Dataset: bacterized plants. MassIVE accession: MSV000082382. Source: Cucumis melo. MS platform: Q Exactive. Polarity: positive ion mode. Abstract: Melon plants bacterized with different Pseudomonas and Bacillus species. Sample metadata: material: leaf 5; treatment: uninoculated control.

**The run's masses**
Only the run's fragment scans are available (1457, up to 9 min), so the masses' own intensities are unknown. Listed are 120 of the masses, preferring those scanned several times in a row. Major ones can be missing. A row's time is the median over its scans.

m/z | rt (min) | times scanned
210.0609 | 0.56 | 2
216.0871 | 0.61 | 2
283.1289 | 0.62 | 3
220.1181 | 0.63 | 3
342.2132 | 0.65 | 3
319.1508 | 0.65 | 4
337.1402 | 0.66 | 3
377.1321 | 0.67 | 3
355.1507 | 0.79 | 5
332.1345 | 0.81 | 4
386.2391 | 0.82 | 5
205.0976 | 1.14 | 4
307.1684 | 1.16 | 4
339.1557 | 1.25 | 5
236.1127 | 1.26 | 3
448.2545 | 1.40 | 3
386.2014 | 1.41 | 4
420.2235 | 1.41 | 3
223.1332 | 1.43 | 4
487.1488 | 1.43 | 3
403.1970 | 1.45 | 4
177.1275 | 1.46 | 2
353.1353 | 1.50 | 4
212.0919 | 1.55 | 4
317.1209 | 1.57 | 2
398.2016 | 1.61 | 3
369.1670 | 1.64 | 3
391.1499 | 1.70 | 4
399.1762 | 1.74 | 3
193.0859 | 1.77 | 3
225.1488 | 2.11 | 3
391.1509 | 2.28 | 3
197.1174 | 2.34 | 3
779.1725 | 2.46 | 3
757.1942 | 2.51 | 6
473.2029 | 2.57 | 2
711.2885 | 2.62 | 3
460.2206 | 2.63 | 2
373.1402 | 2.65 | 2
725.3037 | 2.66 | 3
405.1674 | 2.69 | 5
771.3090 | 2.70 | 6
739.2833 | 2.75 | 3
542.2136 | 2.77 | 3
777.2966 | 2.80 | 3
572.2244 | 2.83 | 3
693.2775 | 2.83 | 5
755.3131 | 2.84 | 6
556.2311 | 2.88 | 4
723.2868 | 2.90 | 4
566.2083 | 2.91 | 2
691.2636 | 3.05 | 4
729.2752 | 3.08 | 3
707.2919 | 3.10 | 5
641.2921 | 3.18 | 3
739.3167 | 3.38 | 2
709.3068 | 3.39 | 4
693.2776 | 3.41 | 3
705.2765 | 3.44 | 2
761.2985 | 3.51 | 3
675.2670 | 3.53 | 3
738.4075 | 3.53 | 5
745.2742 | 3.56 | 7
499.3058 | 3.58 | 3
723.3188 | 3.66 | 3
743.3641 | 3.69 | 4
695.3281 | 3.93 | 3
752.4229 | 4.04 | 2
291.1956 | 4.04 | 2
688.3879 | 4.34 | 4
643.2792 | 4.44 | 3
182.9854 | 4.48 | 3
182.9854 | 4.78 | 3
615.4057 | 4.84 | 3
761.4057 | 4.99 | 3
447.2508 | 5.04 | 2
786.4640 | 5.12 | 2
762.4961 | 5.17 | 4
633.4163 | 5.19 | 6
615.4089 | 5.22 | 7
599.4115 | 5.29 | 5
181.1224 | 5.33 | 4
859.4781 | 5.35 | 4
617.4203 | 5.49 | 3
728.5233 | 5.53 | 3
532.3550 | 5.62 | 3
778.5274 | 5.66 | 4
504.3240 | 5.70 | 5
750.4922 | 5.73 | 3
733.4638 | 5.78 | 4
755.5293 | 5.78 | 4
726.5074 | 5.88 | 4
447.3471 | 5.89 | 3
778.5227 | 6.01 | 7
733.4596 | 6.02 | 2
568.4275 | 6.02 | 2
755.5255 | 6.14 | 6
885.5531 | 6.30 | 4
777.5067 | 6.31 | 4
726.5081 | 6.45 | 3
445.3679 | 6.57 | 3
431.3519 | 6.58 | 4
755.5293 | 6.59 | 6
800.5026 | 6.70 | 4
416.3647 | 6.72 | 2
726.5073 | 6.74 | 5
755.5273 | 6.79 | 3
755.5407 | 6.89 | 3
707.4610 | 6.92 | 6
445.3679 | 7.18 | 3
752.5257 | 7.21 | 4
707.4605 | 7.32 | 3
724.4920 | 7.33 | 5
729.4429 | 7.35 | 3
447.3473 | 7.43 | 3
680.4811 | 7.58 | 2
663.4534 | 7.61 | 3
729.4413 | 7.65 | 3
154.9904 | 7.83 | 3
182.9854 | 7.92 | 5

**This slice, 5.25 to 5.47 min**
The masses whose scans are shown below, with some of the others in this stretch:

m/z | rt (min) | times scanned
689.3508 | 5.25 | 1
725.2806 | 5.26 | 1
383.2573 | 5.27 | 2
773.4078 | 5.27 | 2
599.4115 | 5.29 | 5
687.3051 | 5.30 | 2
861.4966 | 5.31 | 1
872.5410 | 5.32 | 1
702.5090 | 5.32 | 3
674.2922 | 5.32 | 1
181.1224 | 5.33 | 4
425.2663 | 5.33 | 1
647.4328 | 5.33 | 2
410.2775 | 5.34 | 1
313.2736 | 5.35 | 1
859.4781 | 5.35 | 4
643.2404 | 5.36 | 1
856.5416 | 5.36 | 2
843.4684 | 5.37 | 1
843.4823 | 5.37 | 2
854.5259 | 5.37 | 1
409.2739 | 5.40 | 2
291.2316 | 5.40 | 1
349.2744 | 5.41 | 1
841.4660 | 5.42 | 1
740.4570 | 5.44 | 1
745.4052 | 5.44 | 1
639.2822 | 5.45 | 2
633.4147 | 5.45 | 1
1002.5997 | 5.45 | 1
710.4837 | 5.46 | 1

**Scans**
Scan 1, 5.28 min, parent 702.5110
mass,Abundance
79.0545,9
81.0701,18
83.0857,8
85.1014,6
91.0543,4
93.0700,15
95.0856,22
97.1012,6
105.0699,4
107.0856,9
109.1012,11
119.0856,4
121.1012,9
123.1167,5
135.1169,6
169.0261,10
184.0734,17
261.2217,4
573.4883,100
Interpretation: Tentatively CCC=CCC=CCC=CCCCCCCCC(=O)OC(COC(=O)CCCCCCCCCCCCCCC)COP(=O)(O)OC or a related isomer (C38H69O8P, [M+NH4]+). Confidence 0.62. Likely class: Glycerophospholipids.
Assigned peaks:
573.4883 C37H65O4+
261.2217 C18H29O+
184.0734 C5H15NO4P+
169.0261 C4H10O5P+
135.1169 C10H15+
123.1167 C9H15+
121.1012 C9H13+
119.0856 C9H11+
109.1012 C8H13+
107.0856 C8H11+
105.0699 C8H9+
97.1012 C7H13+
95.0856 C7H11+
93.0700 C7H9+
91.0543 C7H7+
85.1014 C6H13+
83.0857 C6H11+
81.0701 C6H9+
79.0545 C6H7+

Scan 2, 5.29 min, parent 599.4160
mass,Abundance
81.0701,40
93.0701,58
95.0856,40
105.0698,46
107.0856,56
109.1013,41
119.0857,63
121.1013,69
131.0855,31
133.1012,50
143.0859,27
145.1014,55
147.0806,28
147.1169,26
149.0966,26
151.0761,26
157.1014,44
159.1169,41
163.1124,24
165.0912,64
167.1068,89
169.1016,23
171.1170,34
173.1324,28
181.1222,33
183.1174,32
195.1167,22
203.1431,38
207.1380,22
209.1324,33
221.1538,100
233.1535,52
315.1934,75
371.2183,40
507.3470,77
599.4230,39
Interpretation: By mass alone: 173.1324 C13H17+, 171.1170 C13H15+, 169.1016 C13H13+, 163.1124 C11H15O+, 159.1169 C12H15+, 157.1014 C12H13+, 151.0761 C9H11O2+, 149.0966 C10H13O+, 147.1169 C11H15+, 145.1014 C11H13+, 143.0859 C11H11+, 133.1012 C10H13+, 131.0855 C10H11+, 121.1013 C9H13+, 119.0857 C9H11+, 109.1013 C8H13+, 107.0856 C8H11+, 105.0698 C8H9+, 95.0856 C7H11+, 93.0701 C7H9+, 81.0701 C6H9+. No formula scored well. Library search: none.

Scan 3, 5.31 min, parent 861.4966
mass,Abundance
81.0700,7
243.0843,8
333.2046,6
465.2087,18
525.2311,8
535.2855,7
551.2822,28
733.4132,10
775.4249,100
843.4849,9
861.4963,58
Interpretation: Ion formula probably C45H74NaO14+. Confidence 0.53.
Assigned peaks:
861.4963 C45H74NaO14+ precursor
843.4849 C45H72NaO13+ loss of H2O
551.2822 C27H44NaO10+
465.2087 C22H34NaO9+
333.2046 C18H30NaO4+
243.0843 C9H16NaO6+
81.0700 C6H9+

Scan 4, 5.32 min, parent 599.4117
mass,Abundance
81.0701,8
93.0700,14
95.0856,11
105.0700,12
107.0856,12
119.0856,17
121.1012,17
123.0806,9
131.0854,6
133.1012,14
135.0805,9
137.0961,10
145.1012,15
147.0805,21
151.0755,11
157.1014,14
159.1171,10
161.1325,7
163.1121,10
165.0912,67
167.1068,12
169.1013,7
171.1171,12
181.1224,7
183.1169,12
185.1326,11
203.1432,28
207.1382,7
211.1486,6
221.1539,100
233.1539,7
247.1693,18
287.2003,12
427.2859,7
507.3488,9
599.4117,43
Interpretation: Ion formula probably C40H55O4+. Confidence 0.81.
Assigned peaks:
599.4117 C40H55O4+ precursor
507.3488 C33H47O4+ loss of C7H8
427.2859 C27H39O4+
287.2003 C19H27O2+
247.1693 C16H23O2+
233.1539 C15H21O2+
221.1539 C14H21O2+
211.1486 C16H19+
207.1382 C13H19O2+
203.1432 C14H19O+
185.1326 C14H17+
183.1169 C14H15+
181.1224 C11H17O2+
171.1171 C13H15+
169.1013 C13H13+
167.1068 C10H15O2+
165.0912 C10H13O2+
163.1121 C11H15O+
161.1325 C12H17+
159.1171 C12H15+
157.1014 C12H13+
151.0755 C9H11O2+
147.0805 C10H11O+
145.1012 C11H13+
137.0961 C9H13O+
135.0805 C9H11O+
133.1012 C10H13+
131.0854 C10H11+
123.0806 C8H11O+
121.1012 C9H13+
119.0856 C9H11+
107.0856 C8H11+
105.0700 C8H9+
95.0856 C7H11+
93.0700 C7H9+
81.0701 C6H9+

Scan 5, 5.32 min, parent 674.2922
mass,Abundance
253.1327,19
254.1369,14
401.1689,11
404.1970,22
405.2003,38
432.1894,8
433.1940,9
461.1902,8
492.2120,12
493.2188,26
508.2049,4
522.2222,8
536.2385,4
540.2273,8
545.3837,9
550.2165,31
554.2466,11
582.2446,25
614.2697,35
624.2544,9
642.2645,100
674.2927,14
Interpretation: Ion formula probably C36H41N4O9+. What was isolated is the M+1 isotope of that ion. Confidence 0.61.

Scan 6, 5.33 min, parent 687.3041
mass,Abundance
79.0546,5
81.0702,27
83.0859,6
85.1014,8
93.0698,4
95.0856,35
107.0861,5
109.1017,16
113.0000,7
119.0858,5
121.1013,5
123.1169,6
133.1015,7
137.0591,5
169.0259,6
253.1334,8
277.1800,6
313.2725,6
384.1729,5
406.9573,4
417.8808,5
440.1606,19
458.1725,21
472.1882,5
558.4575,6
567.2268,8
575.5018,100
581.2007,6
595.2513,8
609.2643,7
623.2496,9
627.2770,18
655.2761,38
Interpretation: Ion C37H43N4O9+, likely [M+H]+ of C37H42N4O9; structure open. This scan alone may not settle the call. Confidence 0.75.
Assigned peaks:
655.2761 C36H39N4O8+ loss of CH4O
623.2496 C35H35N4O7+
440.1606 C26H22N3O4+
277.1800 C17H25O3+
253.1334 C16H17N2O+
137.0591 C8H9O2+
133.1015 C10H13+
123.1169 C9H15+
121.1013 C9H13+
119.0858 C9H11+
109.1017 C8H13+
107.0861 C8H11+
95.0856 C7H11+
93.0698 C7H9+
85.1014 C6H13+
83.0859 C6H11+
81.0702 C6H9+
79.0546 C6H7+

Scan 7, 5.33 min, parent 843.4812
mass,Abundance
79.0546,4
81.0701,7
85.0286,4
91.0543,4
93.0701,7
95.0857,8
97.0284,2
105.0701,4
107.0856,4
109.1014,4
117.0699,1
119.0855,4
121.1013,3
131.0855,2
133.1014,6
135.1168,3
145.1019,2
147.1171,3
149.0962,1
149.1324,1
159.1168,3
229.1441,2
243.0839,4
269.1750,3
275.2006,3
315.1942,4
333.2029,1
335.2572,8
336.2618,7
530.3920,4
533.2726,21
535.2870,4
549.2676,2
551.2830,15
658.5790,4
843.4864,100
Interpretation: By mass alone: 159.1168 C12H15+, 149.1324 C11H17+, 149.0962 C10H13O+, 147.1171 C11H15+, 145.1019 C11H13+, 135.1168 C10H15+, 133.1014 C10H13+, 131.0855 C10H11+, 121.1013 C9H13+, 119.0855 C9H11+, 117.0699 C9H9+, 109.1014 C8H13+, 107.0856 C8H11+, 105.0701 C8H9+, 97.0284 C5H5O2+, 95.0857 C7H11+, 93.0701 C7H9+, 91.0543 C7H7+, 85.0286 C4H5O2+, 81.0701 C6H9+, 79.0546 C6H7+. Commonly read as 91.0543 (benzyl or tropylium), though other structures fit. No formula scored well. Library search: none.

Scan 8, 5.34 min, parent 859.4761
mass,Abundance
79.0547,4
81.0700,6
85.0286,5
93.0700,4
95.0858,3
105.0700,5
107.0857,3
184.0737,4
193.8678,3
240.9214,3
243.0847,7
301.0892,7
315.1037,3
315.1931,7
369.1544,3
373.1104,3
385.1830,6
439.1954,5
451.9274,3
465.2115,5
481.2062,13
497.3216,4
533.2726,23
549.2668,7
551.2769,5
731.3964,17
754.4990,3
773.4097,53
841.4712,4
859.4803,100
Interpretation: By mass alone: 107.0857 C8H11+, 105.0700 C8H9+, 95.0858 C7H11+, 93.0700 C7H9+, 85.0286 C4H5O2+, 81.0700 C6H9+, 79.0547 C6H7+. No formula scored well. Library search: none.

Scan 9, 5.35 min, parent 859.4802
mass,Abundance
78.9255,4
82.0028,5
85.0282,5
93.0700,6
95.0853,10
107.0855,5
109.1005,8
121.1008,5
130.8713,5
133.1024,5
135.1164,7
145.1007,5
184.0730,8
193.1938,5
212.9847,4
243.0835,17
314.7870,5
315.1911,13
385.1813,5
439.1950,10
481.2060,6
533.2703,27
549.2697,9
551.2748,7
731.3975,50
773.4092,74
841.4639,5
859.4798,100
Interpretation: By mass alone: 145.1007 C11H13+, 135.1164 C10H15+, 121.1008 C9H13+, 107.0855 C8H11+, 95.0853 C7H11+, 93.0700 C7H9+, 85.0282 C4H5O2+. No formula scored well. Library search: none.

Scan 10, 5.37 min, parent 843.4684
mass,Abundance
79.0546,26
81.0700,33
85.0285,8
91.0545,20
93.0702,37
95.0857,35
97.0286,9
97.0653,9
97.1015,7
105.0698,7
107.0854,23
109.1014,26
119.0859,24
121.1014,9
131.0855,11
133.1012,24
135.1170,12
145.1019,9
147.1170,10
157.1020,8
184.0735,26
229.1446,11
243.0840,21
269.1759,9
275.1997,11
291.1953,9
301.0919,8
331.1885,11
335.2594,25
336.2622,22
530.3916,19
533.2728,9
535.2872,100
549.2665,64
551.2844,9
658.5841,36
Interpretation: By mass alone: 147.1170 C11H15+, 135.1170 C10H15+, 133.1012 C10H13+, 131.0855 C10H11+, 121.1014 C9H13+, 119.0859 C9H11+, 109.1014 C8H13+, 107.0854 C8H11+, 105.0698 C8H9+, 97.1015 C7H13+, 97.0653 C6H9O+, 97.0286 C5H5O2+, 95.0857 C7H11+, 93.0702 C7H9+, 91.0545 C7H7+, 85.0285 C4H5O2+, 81.0700 C6H9+, 79.0546 C6H7+. Commonly read as 91.0545 (benzyl or tropylium), though other structures fit. No formula scored well. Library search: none.

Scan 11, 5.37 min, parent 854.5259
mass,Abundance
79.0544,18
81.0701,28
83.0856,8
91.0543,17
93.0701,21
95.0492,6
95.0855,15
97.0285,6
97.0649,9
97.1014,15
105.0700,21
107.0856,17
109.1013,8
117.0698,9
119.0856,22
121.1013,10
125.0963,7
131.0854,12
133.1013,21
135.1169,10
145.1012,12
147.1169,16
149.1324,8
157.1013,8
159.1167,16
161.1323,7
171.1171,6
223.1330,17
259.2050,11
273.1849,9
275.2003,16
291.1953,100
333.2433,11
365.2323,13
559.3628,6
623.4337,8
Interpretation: By mass alone: 171.1171 C13H15+, 161.1323 C12H17+, 159.1167 C12H15+, 157.1013 C12H13+, 149.1324 C11H17+, 147.1169 C11H15+, 145.1012 C11H13+, 135.1169 C10H15+, 133.1013 C10H13+, 131.0854 C10H11+, 125.0963 C8H13O+, 121.1013 C9H13+, 119.0856 C9H11+, 117.0698 C9H9+, 109.1013 C8H13+, 107.0856 C8H11+, 105.0700 C8H9+, 97.1014 C7H13+, 97.0649 C6H9O+, 97.0285 C5H5O2+, 95.0855 C7H11+, 95.0492 C6H7O+, 93.0701 C7H9+, 91.0543 C7H7+, 83.0856 C6H11+, 81.0701 C6H9+, 79.0544 C6H7+. Commonly read as 91.0543 (benzyl or tropylium), though other structures fit. No formula scored well. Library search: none. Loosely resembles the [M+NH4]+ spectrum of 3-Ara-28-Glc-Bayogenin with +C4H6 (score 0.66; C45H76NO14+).

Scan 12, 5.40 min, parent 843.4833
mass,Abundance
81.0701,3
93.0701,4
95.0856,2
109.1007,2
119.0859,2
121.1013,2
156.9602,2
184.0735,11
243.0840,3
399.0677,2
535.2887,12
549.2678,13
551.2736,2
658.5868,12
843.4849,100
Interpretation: By mass alone: 121.1013 C9H13+, 119.0859 C9H11+, 109.1007 C8H13+, 95.0856 C7H11+, 93.0701 C7H9+, 81.0701 C6H9+. No formula scored well. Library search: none.

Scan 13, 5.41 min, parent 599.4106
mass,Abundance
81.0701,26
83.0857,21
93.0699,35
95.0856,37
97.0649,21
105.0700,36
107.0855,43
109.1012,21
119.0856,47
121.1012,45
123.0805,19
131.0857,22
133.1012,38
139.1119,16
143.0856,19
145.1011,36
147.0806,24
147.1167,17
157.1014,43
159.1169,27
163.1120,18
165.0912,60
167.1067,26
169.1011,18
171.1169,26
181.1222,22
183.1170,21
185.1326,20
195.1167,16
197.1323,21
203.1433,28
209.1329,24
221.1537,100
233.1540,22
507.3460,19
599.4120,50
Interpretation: Ion formula probably C40H55O4+. Confidence 0.76.
Assigned peaks:
599.4120 C40H55O4+ precursor
507.3460 C33H47O4+ loss of C7H8
233.1540 C15H21O2+
221.1537 C14H21O2+
209.1329 C16H17+
203.1433 C14H19O+
197.1323 C15H17+
195.1167 C15H15+
185.1326 C14H17+
183.1170 C14H15+
181.1222 C11H17O2+
171.1169 C13H15+
169.1011 C13H13+
167.1067 C10H15O2+
165.0912 C10H13O2+
163.1120 C11H15O+
159.1169 C12H15+
157.1014 C12H13+
147.1167 C11H15+
147.0806 C10H11O+
145.1011 C11H13+
143.0856 C11H11+
139.1119 C9H15O+
133.1012 C10H13+
131.0857 C10H11+
123.0805 C8H11O+
121.1012 C9H13+
119.0856 C9H11+
109.1012 C8H13+
107.0855 C8H11+
105.0700 C8H9+
97.0649 C6H9O+
95.0856 C7H11+
93.0699 C7H9+
83.0857 C6H11+
81.0701 C6H9+

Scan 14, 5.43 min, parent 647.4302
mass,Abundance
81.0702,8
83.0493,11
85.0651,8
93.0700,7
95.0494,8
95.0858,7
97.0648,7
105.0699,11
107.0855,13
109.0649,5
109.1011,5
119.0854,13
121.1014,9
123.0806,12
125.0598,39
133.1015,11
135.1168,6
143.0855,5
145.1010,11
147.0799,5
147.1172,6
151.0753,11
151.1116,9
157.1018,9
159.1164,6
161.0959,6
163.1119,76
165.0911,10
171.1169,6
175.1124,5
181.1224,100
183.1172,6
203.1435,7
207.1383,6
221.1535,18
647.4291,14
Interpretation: Formula candidates: C41H59O6+ 0.68. The first would be C41H58O6 as [M+H]+. Under C41H59O6+: peaks explained: 221.1535 C14H21O2+, 207.1383 C13H19O2+, 203.1435 C14H19O+, 183.1172 C14H15+, 181.1224 C11H17O2+, 175.1124 C12H15O+, 171.1169 C13H15+, 165.0911 C10H13O2+, 163.1119 C11H15O+, 161.0959 C11H13O+, 159.1164 C12H15+, 157.1018 C12H13+, 151.1116 C10H15O+, 151.0753 C9H11O2+, 147.1172 C11H15+, 147.0799 C10H11O+, 145.1010 C11H13+, 143.0855 C11H11+, 135.1168 C10H15+, 133.1015 C10H13+, 125.0598 C7H9O2+, 123.0806 C8H11O+, 121.1014 C9H13+, 119.0854 C9H11+, 109.1011 C8H13+, 109.0649 C7H9O+, 107.0855 C8H11+, 105.0699 C8H9+, 97.0648 C6H9O+, 95.0858 C7H11+, 95.0494 C6H7O+, 93.0700 C7H9+, 85.0651 C5H9O+, 83.0493 C5H7O+, 81.0702 C6H9+. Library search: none.

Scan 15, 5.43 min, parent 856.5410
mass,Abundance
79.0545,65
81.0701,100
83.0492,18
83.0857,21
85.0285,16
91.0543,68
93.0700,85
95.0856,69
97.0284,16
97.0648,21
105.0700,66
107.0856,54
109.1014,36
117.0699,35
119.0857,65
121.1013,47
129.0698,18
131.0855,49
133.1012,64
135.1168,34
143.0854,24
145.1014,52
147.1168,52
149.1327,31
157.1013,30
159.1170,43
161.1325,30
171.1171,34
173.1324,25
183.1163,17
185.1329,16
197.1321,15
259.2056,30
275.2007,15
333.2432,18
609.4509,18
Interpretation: By mass alone: 173.1324 C13H17+, 171.1171 C13H15+, 161.1325 C12H17+, 159.1170 C12H15+, 157.1013 C12H13+, 149.1327 C11H17+, 147.1168 C11H15+, 145.1014 C11H13+, 143.0854 C11H11+, 135.1168 C10H15+, 133.1012 C10H13+, 131.0855 C10H11+, 129.0698 C10H9+, 121.1013 C9H13+, 119.0857 C9H11+, 117.0699 C9H9+, 109.1014 C8H13+, 107.0856 C8H11+, 105.0700 C8H9+, 97.0648 C6H9O+, 97.0284 C5H5O2+, 95.0856 C7H11+, 93.0700 C7H9+, 91.0543 C7H7+, 85.0285 C4H5O2+, 83.0857 C6H11+, 83.0492 C5H7O+, 81.0701 C6H9+, 79.0545 C6H7+. Commonly read as 91.0543 (benzyl or tropylium), though other structures fit. No formula scored well. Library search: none.

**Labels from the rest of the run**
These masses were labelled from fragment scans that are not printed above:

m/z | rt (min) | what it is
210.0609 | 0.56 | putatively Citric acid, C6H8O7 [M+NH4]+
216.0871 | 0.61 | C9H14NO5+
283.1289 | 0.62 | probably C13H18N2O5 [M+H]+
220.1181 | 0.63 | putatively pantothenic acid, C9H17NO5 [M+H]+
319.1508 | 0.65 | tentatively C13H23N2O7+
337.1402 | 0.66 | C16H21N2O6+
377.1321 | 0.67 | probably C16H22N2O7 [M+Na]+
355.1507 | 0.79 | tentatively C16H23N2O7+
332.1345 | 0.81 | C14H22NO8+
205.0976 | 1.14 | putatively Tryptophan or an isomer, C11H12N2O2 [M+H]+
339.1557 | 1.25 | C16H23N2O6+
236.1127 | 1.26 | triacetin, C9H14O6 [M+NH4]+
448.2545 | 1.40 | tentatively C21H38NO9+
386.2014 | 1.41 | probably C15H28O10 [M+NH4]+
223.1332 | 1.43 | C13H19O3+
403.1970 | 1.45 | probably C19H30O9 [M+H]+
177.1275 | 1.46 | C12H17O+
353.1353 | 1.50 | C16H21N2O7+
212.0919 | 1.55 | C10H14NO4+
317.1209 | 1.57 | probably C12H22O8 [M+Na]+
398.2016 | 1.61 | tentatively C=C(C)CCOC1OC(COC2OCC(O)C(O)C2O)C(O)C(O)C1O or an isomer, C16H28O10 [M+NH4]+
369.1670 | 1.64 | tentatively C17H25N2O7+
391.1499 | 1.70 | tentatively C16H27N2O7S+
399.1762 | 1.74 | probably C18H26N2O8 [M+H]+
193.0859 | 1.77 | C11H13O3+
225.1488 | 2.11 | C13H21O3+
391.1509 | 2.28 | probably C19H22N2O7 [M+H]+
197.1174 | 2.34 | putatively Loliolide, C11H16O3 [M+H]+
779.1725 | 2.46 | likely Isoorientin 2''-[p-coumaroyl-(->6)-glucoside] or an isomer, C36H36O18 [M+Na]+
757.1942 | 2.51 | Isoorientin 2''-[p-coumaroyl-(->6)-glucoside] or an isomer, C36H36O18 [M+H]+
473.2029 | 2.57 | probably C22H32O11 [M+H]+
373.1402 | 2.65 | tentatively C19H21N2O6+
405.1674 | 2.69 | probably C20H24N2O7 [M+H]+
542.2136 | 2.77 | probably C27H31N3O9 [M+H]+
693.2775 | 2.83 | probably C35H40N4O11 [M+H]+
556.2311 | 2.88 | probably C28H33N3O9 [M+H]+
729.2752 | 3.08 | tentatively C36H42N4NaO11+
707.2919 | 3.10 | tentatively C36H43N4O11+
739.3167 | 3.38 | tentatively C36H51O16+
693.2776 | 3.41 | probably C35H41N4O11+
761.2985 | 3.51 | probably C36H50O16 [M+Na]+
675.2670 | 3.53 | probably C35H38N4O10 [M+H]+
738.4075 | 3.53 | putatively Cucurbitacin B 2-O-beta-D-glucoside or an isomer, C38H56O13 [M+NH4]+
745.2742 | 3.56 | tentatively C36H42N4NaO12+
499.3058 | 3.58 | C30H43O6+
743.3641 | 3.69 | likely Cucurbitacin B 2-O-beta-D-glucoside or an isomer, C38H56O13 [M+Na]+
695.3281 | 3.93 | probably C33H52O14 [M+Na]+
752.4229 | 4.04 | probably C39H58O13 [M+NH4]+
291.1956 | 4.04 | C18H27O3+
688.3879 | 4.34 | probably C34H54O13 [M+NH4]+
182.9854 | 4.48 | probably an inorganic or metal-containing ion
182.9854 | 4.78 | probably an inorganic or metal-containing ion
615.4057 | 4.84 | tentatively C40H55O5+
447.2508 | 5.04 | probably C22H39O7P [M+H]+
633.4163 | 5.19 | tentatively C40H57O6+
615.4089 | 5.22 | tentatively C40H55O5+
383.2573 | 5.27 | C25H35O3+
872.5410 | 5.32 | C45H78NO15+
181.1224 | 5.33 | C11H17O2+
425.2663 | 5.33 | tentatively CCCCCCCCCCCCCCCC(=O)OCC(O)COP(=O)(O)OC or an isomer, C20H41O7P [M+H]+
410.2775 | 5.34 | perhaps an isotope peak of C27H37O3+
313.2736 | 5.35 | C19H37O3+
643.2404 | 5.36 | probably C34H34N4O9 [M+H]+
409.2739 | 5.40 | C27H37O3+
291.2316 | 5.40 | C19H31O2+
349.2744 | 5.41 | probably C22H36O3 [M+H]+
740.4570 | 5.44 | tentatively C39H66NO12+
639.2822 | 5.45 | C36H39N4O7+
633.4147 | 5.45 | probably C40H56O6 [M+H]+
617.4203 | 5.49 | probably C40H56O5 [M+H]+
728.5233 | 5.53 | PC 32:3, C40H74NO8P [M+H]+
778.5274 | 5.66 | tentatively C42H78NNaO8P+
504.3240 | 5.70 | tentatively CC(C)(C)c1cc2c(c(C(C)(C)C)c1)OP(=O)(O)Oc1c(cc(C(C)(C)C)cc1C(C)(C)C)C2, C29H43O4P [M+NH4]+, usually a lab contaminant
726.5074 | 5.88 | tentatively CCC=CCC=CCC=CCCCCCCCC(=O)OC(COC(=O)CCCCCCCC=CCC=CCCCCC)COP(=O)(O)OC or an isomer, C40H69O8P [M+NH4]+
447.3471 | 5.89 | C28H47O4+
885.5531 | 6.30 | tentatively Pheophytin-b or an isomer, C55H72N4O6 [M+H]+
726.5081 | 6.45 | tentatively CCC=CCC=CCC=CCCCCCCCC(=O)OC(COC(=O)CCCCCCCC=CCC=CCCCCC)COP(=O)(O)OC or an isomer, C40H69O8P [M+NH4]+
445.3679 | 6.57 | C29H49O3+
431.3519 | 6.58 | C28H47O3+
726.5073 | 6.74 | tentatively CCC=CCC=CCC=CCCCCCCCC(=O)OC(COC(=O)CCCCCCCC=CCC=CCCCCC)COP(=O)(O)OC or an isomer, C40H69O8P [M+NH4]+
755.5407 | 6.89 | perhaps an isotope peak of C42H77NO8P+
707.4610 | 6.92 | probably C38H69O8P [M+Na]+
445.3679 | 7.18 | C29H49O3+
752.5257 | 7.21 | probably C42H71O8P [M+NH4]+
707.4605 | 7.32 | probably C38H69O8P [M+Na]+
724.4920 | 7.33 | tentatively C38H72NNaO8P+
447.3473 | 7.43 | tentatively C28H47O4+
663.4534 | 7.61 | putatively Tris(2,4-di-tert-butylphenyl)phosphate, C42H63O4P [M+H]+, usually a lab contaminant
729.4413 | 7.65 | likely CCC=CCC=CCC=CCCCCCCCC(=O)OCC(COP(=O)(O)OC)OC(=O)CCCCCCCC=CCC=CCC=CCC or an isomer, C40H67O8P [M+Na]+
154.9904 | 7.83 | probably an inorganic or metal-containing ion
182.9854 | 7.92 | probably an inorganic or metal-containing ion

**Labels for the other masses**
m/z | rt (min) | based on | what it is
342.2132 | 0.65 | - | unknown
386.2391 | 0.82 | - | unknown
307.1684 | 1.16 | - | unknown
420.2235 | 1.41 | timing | probably [M+NH4]+ of the molecule that gives 403.1970 (C19H30O9)
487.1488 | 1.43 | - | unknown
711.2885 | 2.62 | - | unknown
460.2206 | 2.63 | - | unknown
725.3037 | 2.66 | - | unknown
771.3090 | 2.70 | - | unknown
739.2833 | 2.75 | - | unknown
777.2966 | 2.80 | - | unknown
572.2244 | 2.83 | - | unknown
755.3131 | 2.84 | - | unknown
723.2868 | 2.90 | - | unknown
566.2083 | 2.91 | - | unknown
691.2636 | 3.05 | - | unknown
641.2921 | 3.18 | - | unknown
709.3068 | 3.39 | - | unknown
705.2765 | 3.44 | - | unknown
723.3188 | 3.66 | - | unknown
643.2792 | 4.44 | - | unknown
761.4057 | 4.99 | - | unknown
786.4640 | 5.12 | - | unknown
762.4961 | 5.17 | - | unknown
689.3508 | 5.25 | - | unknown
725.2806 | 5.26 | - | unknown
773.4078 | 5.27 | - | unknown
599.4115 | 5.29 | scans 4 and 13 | tentatively C40H55O4+
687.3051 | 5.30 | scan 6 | probably C37H42N4O9 [M+H]+
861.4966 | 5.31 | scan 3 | tentatively C45H74NaO14+
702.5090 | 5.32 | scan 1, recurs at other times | tentatively CCC=CCC=CCC=CCCCCCCCC(=O)OC(COC(=O)CCCCCCCCCCCCCCC)COP(=O)(O)OC or an isomer, C38H69O8P [M+NH4]+ (perhaps background, or a peak's tail)
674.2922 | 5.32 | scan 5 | perhaps an isotope peak of C36H41N4O9+
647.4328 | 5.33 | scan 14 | unknown
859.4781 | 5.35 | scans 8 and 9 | unknown
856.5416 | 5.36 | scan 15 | unknown
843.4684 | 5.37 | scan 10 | unknown
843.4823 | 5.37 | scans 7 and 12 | unknown
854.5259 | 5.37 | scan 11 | unknown
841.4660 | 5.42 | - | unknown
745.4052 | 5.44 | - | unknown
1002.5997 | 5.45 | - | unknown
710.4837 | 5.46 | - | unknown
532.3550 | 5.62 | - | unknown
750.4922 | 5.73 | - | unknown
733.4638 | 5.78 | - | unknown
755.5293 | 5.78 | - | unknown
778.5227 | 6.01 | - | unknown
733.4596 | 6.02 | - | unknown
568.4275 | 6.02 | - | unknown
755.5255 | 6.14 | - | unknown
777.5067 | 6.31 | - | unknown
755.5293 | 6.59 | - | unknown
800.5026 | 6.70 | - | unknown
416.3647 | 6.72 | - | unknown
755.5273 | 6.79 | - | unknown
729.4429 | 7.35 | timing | probably [M+2Na-H]+ of the molecule that gives 707.4605 (C38H69O8P)
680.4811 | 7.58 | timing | probably [M+NH4]+ of the molecule that gives 663.4534 (putatively Tris(2,4-di-tert-butylphenyl)phosphate), usually a lab contaminant

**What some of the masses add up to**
- At 1.45 min, 2 masses probably come from one molecule, C19H30O9: 403.1970 [M+H]+ and 420.2235 [M+NH4]+.
- At 7.32 min, 2 masses probably come from one molecule, C38H69O8P: 707.4605 [M+Na]+ and 729.4429 [M+2Na-H]+.
- At 7.61 min, 2 masses probably come from one molecule, putatively Tris(2,4-di-tert-butylphenyl)phosphate (C42H63O4P), usually a lab contaminant: 663.4534 [M+H]+ and 680.4811 [M+NH4]+.